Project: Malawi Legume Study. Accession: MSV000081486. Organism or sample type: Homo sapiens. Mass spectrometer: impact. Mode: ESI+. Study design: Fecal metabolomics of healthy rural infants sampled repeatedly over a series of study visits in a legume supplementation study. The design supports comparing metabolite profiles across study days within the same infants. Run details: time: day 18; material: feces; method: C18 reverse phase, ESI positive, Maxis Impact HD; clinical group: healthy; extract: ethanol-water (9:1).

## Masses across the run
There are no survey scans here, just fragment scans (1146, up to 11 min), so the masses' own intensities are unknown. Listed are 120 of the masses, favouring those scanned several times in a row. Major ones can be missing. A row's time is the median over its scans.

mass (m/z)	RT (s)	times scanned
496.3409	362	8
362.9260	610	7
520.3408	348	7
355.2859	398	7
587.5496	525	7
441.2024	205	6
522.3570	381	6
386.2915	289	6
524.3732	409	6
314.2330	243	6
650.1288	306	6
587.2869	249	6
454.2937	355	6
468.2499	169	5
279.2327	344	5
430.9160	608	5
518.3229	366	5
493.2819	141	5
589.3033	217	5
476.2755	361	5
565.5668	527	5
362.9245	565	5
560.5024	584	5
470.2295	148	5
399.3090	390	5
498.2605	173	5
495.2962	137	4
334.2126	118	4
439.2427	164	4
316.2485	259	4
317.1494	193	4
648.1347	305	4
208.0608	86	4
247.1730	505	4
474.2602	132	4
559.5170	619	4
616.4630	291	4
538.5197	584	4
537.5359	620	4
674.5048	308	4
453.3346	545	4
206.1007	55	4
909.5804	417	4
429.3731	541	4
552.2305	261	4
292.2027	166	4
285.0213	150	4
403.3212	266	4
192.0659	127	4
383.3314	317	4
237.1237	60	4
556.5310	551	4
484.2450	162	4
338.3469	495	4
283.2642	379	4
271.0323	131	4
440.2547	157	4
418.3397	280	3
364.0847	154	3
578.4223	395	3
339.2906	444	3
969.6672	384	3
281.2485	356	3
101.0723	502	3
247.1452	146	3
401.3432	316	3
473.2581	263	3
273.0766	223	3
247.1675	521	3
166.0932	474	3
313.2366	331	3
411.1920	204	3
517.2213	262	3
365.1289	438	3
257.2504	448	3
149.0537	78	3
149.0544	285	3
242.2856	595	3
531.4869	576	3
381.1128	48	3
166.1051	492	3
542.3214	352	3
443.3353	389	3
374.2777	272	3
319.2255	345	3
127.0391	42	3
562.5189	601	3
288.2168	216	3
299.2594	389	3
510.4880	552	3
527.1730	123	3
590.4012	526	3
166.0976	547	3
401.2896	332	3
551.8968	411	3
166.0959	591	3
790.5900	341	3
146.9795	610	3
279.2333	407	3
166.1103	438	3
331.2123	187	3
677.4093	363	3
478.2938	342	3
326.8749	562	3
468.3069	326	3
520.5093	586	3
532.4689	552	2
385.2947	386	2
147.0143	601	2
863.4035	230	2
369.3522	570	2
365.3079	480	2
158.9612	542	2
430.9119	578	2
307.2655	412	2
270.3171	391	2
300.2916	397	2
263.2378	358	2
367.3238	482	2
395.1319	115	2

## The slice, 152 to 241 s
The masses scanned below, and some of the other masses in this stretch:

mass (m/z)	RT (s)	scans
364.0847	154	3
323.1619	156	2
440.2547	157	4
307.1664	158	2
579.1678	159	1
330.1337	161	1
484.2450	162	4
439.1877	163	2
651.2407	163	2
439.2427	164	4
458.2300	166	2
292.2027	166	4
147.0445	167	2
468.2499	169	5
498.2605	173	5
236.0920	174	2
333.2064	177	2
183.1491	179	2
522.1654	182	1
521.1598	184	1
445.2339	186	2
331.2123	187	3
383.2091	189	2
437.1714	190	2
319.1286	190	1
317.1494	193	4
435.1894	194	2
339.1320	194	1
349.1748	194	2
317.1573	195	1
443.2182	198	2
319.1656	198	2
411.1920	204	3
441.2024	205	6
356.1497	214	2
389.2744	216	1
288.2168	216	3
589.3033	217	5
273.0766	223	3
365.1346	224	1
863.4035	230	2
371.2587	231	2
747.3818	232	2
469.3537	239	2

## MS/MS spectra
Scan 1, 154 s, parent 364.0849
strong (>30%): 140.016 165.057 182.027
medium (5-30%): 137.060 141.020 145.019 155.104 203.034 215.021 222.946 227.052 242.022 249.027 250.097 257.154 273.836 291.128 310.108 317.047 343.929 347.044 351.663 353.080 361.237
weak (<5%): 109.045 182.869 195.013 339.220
Ion C17H18NO6S+, likely [M+H]+ of C17H17NO6S; structure open. (p = 0.74).
Fragment ions:
  317.047 = C16H13O5S+ (loss of CH5NO)
  227.052 = C14H11OS+
  203.034 = C11H7O4+
  182.027 = C8H8NO2S+
  140.016 = C6H6NOS+
  137.060 = C8H9O2+
Candidates for C17H17NO6S [M+H]+, with the chance of each:
  0.43 (2-ethoxy-4-formylphenyl) 4-acetamidobenzenesulfonate, CCOc1cc(C=O)ccc1OS(=O)(=O)c1ccc(NC(C)=O)cc1
  0.05 4-(4-acetamidophenyl)sulfonyloxy-3,5-dimethylbenzoic acid, CC(=O)Nc1ccc(S(=O)(=O)Oc2c(C)cc(C(=O)O)cc2C)cc1
  0.52 none of these

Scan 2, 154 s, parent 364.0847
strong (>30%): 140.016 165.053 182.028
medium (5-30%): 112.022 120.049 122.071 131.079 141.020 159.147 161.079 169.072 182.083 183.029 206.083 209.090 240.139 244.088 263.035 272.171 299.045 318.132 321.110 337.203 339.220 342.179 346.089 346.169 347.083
Best ion formula, uncertain: C17H18NO6S+. This scan alone may not settle the call. (p = 0.72).
Fragment ions:
  240.139 = C16H18NO+
  206.083 = C11H12NO3+
  182.028 = C8H8NO2S+
  140.016 = C6H6NOS+
  120.049 = C4H10NOS+
  112.022 = C5H6NS+
Candidates for C17H17NO6S [M+H]+, with the chance of each:
  0.27 (2-ethoxy-4-formylphenyl) 4-acetamidobenzenesulfonate, CCOc1cc(C=O)ccc1OS(=O)(=O)c1ccc(NC(C)=O)cc1
  0.03 4-(4-acetamidophenyl)sulfonyloxy-3,5-dimethylbenzoic acid, CC(=O)Nc1ccc(S(=O)(=O)Oc2c(C)cc(C(=O)O)cc2C)cc1
  0.70 none of these

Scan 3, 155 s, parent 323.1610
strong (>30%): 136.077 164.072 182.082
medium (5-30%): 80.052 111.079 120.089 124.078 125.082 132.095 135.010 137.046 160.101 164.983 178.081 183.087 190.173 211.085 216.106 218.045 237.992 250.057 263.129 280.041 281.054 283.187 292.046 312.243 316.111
Best ion formula, uncertain: C16H23N2O5+. (p = 0.56).
Fragment ions:
  263.129 = C15H19O4+ (loss of CH4N2O)
  211.085 = C13H11N2O+
  182.082 = C9H12NO3+
  164.072 = C9H10NO2+

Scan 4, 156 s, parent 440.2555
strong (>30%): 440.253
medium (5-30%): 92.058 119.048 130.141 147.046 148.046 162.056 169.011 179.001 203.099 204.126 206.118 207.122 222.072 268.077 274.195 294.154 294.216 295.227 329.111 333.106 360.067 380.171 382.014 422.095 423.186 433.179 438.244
Best ion formula, uncertain: C25H34N3O4+. This scan alone may not settle the call.

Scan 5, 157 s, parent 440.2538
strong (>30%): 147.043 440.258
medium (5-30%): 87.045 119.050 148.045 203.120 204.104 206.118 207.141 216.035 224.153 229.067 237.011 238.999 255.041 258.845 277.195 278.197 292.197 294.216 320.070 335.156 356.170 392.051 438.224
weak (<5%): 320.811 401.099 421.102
Ion C25H34N3O4+, likely [M+H]+ of C25H33N3O4; structure open. (p = 0.81).
Fragment ions:
  440.258 = C25H34N3O4+ (precursor)
  294.216 = C16H28N3O2+
  277.195 = C21H25+
  255.041 = C13H7N2O4+
  206.118 = C12H16NO2+
  204.104 = C12H14NO2+
  203.120 = C12H15N2O+
  147.043 = C9H7O2+
  119.050 = C8H7O+
  87.045 = C4H7O2+
Candidates for C25H33N3O4 [M+H]+, with the chance of each:
  0.11 O=C(C=Cc1ccc(O)cc1)NCCCCNCCCNC(=O)CCc1ccc(O)cc1 (in silico)
  0.09 O=C(C=Cc1ccc(O)cc1)NCCCNCCCCNC(=O)CCc1ccc(O)cc1 (in silico)
  0.80 none of these

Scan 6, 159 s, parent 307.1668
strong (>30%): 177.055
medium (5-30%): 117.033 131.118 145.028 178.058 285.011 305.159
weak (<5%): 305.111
[M+H]+ of C16H22N2O4; a weak lead is COc1cc(C=CC(=O)NCCCCNC(C)=O)ccc1O or something close to it. (p = 0.58). Likely class: Cinnamic acids and derivatives.
Fragment ions:
  177.055 = C10H9O3+
  145.028 = C9H5O2+
  131.118 = C6H15N2O+
  117.033 = C8H5O+
Candidates for C16H22N2O4 [M+H]+, with the chance of each:
  0.10 COc1cc(C=CC(=O)NCCCCNC(C)=O)ccc1O
  0.90 none of these

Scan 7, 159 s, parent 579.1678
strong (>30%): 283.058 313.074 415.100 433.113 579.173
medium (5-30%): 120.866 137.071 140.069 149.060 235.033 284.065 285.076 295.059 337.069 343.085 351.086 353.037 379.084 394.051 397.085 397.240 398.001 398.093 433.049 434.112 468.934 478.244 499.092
Best ion formula, uncertain: C27H31O14+. (p = 0.80).
Fragment ions:
  579.173 = C27H31O14+ (precursor)
  433.113 = C21H21O10+
  415.100 = C21H19O9+
  353.037 = C11H13O13+
  351.086 = C20H15O6+
  343.085 = C11H19O12+
  337.069 = C19H13O6+
  295.059 = C17H11O5+
  285.076 = C16H13O5+
  283.058 = C16H11O5+
  149.060 = C9H9O2+

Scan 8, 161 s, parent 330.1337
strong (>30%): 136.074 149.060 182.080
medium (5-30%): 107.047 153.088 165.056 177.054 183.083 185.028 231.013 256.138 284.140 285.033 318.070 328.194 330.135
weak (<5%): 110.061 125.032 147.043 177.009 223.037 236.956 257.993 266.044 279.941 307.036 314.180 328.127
Ion C18H20NO5+, likely [M+H]+ of C18H19NO5; structure open. (p = 0.92).
Fragment ions:
  330.135 = C18H20NO5+ (precursor)
  182.080 = C9H12NO3+
  177.054 = C10H9O3+
  149.060 = C9H9O2+
  147.043 = C9H7O2+
  110.061 = C6H8NO+

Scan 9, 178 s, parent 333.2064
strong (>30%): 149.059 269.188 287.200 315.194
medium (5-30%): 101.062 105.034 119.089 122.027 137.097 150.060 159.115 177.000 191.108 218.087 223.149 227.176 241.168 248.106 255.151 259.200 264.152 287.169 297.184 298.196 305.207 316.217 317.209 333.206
Ion C20H29O4+, likely [M+H]+ of C20H28O4; structure open. (p = 0.90).
Fragment ions:
  333.206 = C20H29O4+ (precursor)
  315.194 = C20H27O3+ (loss of H2O)
  297.184 = C20H25O2+ (loss of 2 H2O)
  287.200 = C19H27O2+ (loss of CH2O2)
  269.188 = C19H25O+ (loss of CH2O2 + H2O)
  223.149 = C17H19+
  191.108 = C12H15O2+
  149.059 = C9H9O2+
  137.097 = C9H13O+
  105.034 = C7H5O+
Candidates for C20H28O4 [M+H]+, with the chance of each:
  0.26 Marrubiin, CC1CC2OC(=O)C3(C)CCCC(C)(C23)C1(O)CCc1ccoc1
  0.05 CC12CCC3C(CC1=O)(C2)C(=O)CC1C(C)(C(=O)O)CCCC13C
  0.05 C=C1C(=O)C23CCC4C(C)(C(=O)O)CCCC4(C)C2CCC1(O)C3
  0.64 none of these

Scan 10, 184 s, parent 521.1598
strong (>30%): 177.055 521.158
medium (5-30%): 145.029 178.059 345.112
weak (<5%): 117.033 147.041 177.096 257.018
Ion C24H29N2O9S+, likely [M+H]+ of C24H28N2O9S; structure open. (p = 0.92).
Fragment ions:
  521.158 = C24H29N2O9S+ (precursor)
  177.096 = C8H17O2S+
  177.055 = C10H9O3+
  147.041 = C4H7N2O4+
  145.029 = C9H5O2+
  117.033 = C8H5O+
Candidates for C24H28N2O9S [M+H]+, with the chance of each:
  0.14 COc1cc(C=CC(=O)NCCCCNC(=O)C=Cc2ccc(OS(=O)(=O)O)c(OC)c2)ccc1O (in silico)
  0.86 none of these

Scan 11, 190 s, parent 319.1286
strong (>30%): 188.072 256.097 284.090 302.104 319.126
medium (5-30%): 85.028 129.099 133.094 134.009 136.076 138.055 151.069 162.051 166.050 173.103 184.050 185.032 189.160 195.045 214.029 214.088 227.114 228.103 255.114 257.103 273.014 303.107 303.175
Composition C16H19N2O5+; not identified further. (p = 0.98).
Fragment ions:
  319.126 = C16H19N2O5+ (precursor)
  302.104 = C16H16NO5+ (loss of NH3)
  284.090 = C16H14NO4+ (loss of H2O + NH3)
  256.097 = C15H14NO3+ (loss of CH5NO2)
  255.114 = C15H15N2O2+ (loss of CH2O2 + H2O)
  228.103 = C14H14NO2+ (loss of C2H5NO3)
  214.088 = C13H12NO2+
  195.045 = C13H7O2+
  166.050 = C8H8NO3+
  138.055 = C7H8NO2+
  136.076 = C8H10NO+
  134.009 = C3H4NO5+
  85.028 = C4H5O2+

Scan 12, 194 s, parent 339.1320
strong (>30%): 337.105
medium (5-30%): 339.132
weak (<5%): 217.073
Composition C17H20N2NaO4+; not identified further. This ion alone may not settle the call. Much of the strong signal is not assigned to this ion.

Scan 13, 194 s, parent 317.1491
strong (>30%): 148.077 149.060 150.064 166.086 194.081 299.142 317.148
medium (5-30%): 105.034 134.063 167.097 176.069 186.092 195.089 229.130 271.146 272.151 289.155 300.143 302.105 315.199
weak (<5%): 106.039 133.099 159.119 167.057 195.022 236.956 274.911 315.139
Composition C17H21N2O4+; not identified further. (p = 0.98).
Fragment ions:
  317.148 = C17H21N2O4+ (precursor)
  299.142 = C17H19N2O3+ (loss of H2O)
  289.155 = C16H21N2O3+ (loss of CO)
  271.146 = C16H19N2O2+ (loss of CH2O2)
  194.081 = C10H12NO3+
  186.092 = C12H12NO+
  166.086 = C9H12NO2+
  149.060 = C9H9O2+
  105.034 = C7H5O+

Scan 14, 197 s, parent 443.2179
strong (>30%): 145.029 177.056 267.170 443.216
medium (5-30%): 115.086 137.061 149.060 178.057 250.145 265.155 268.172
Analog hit: Diferuloyl putrescine | COc1cc(C=CC(=O)NCCCCNC(=O)C=Cc2ccc(O)c(OC)c2)ccc1O | [M+H]+ | delta +2.0157 | +H2. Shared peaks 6, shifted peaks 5. Ion C24H31N2O6+, neutral C24H30N2O6. Treat the relationship as a lead only.
Fragment ions:
  443.216 = C24H31N2O6+ (precursor)
  267.170 = C14H23N2O3+
  265.155 = C14H21N2O3+
  250.145 = C14H20NO3+
  177.056 = C10H9O3+
  149.060 = C9H9O2+
  145.029 = C9H5O2+
  115.086 = C5H11N2O+

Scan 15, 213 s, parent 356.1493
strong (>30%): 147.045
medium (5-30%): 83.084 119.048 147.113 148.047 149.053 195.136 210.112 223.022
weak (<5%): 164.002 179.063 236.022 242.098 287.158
Best ion formula, uncertain: C20H22NO5+. (p = 0.89). Likely class: Cinnamic acids and derivatives.
Fragment ions:
  242.098 = C18H12N+
  210.112 = C11H16NO3+
  147.045 = C9H7O2+
  119.048 = C8H7O+
  83.084 = C6H11+

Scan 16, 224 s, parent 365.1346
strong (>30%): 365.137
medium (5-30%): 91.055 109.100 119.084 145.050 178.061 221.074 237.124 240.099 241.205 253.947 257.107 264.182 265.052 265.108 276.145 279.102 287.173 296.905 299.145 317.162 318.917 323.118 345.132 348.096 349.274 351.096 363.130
Best ion formula, uncertain: C20H22NaO5+. This ion alone may not settle the call.

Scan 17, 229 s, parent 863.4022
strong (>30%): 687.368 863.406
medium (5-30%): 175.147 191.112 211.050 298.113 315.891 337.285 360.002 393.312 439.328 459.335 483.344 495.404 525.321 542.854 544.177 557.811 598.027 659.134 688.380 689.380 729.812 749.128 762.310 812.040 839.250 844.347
Ion C42H64NaO17+, likely [M+Na]+ of C42H64O17; structure open. (p = 0.74).
Fragment ions:
  863.406 = C42H64NaO17+ (precursor)
  689.380 = C34H57O14+
  687.368 = C36H56NaO11+
  459.335 = C25H47O7+
  439.328 = C22H47O8+
  393.312 = C26H42NaO+

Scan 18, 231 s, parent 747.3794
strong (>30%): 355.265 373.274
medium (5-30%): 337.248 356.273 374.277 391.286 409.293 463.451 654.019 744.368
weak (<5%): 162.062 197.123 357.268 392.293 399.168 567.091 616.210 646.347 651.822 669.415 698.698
Ion C36H59O16+, likely [M+H]+ of C36H58O16; structure open. (p = 0.93).
Fragment ions:
  409.293 = C24H41O5+
  399.168 = C19H27O9+
  391.286 = C24H39O4+
  373.274 = C24H37O3+
  355.265 = C24H35O2+
Candidates for C36H58O16 [M+H]+, with the chance of each:
  0.09 CC(CCC(=O)O)C1CCC2C3C(O)CC4CC(OC5OC(C(=O)O)C(OC6OC(CO)C(O)C(O)C6O)C(O)C5O)CCC4(C)C3CC(O)C12C (in silico)
  0.07 CC(CCC(=O)O)C1CCC2C3C(O)CC4CC(OC5OC(C(=O)O)C(O)C(OC6OC(CO)C(O)C(O)C6O)C5O)CCC4(C)C3CC(O)C12C (in silico)
  0.84 none of these

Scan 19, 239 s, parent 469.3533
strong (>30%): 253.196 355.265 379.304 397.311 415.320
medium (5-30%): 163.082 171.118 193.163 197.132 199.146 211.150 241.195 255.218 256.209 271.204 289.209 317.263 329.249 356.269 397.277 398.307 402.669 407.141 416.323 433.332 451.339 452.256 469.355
Composition C27H49O6+; not identified further. (p = 0.98). Likely class: Steroids and steroid derivatives.
Fragment ions:
  469.355 = C27H49O6+ (precursor)
  451.339 = C27H47O5+ (loss of H2O)
  433.332 = C27H45O4+ (loss of 2 H2O)
  415.320 = C27H43O3+ (loss of 3 H2O)
  397.311 = C27H41O2+
  379.304 = C20H43O6+ (loss of C7H6)
  355.265 = C24H35O2+
  253.196 = C19H25+
  241.195 = C18H25+
  197.132 = C15H17+
  171.118 = C13H15+

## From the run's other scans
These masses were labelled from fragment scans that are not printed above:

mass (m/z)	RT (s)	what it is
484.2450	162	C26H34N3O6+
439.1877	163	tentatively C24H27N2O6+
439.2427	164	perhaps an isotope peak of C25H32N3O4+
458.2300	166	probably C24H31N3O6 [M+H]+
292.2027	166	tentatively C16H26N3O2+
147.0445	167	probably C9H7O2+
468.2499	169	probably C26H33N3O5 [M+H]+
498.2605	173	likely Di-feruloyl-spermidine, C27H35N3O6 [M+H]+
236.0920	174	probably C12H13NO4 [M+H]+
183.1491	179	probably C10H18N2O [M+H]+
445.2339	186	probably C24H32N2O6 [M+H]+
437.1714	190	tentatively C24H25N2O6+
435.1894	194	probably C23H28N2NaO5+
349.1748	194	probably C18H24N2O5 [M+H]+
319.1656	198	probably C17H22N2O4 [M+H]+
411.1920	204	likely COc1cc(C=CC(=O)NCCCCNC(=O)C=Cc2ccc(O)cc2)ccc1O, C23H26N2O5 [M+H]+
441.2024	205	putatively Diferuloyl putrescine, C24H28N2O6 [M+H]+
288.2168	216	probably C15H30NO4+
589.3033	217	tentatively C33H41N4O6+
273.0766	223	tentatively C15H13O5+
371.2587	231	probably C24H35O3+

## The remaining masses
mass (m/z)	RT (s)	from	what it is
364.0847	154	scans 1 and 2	probably C17H17NO6S [M+H]+
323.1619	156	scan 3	tentatively C16H23N2O5+
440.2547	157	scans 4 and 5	probably C25H33N3O4 [M+H]+
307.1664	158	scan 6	tentatively COc1cc(C=CC(=O)NCCCCNC(C)=O)ccc1O or an isomer, C16H22N2O4 [M+H]+
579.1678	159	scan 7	tentatively C27H31O14+
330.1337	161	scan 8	probably C18H19NO5 [M+H]+
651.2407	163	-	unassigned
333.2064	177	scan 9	probably C20H28O4 [M+H]+
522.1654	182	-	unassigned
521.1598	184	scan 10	probably C24H28N2O9S [M+H]+
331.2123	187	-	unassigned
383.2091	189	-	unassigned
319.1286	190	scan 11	C16H19N2O5+
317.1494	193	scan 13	C17H21N2O4+
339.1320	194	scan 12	probably C17H20N2NaO4+ (the spectrum may be mixed)
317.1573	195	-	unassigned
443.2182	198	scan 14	probably C24H30N2O6 [M+H]+
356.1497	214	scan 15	tentatively C20H22NO5+
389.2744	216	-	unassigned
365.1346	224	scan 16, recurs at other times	tentatively C20H22NaO5+ (perhaps background, or a peak's tail)
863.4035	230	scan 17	probably C42H64O17 [M+Na]+
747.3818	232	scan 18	probably C36H58O16 [M+H]+
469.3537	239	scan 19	C27H49O6+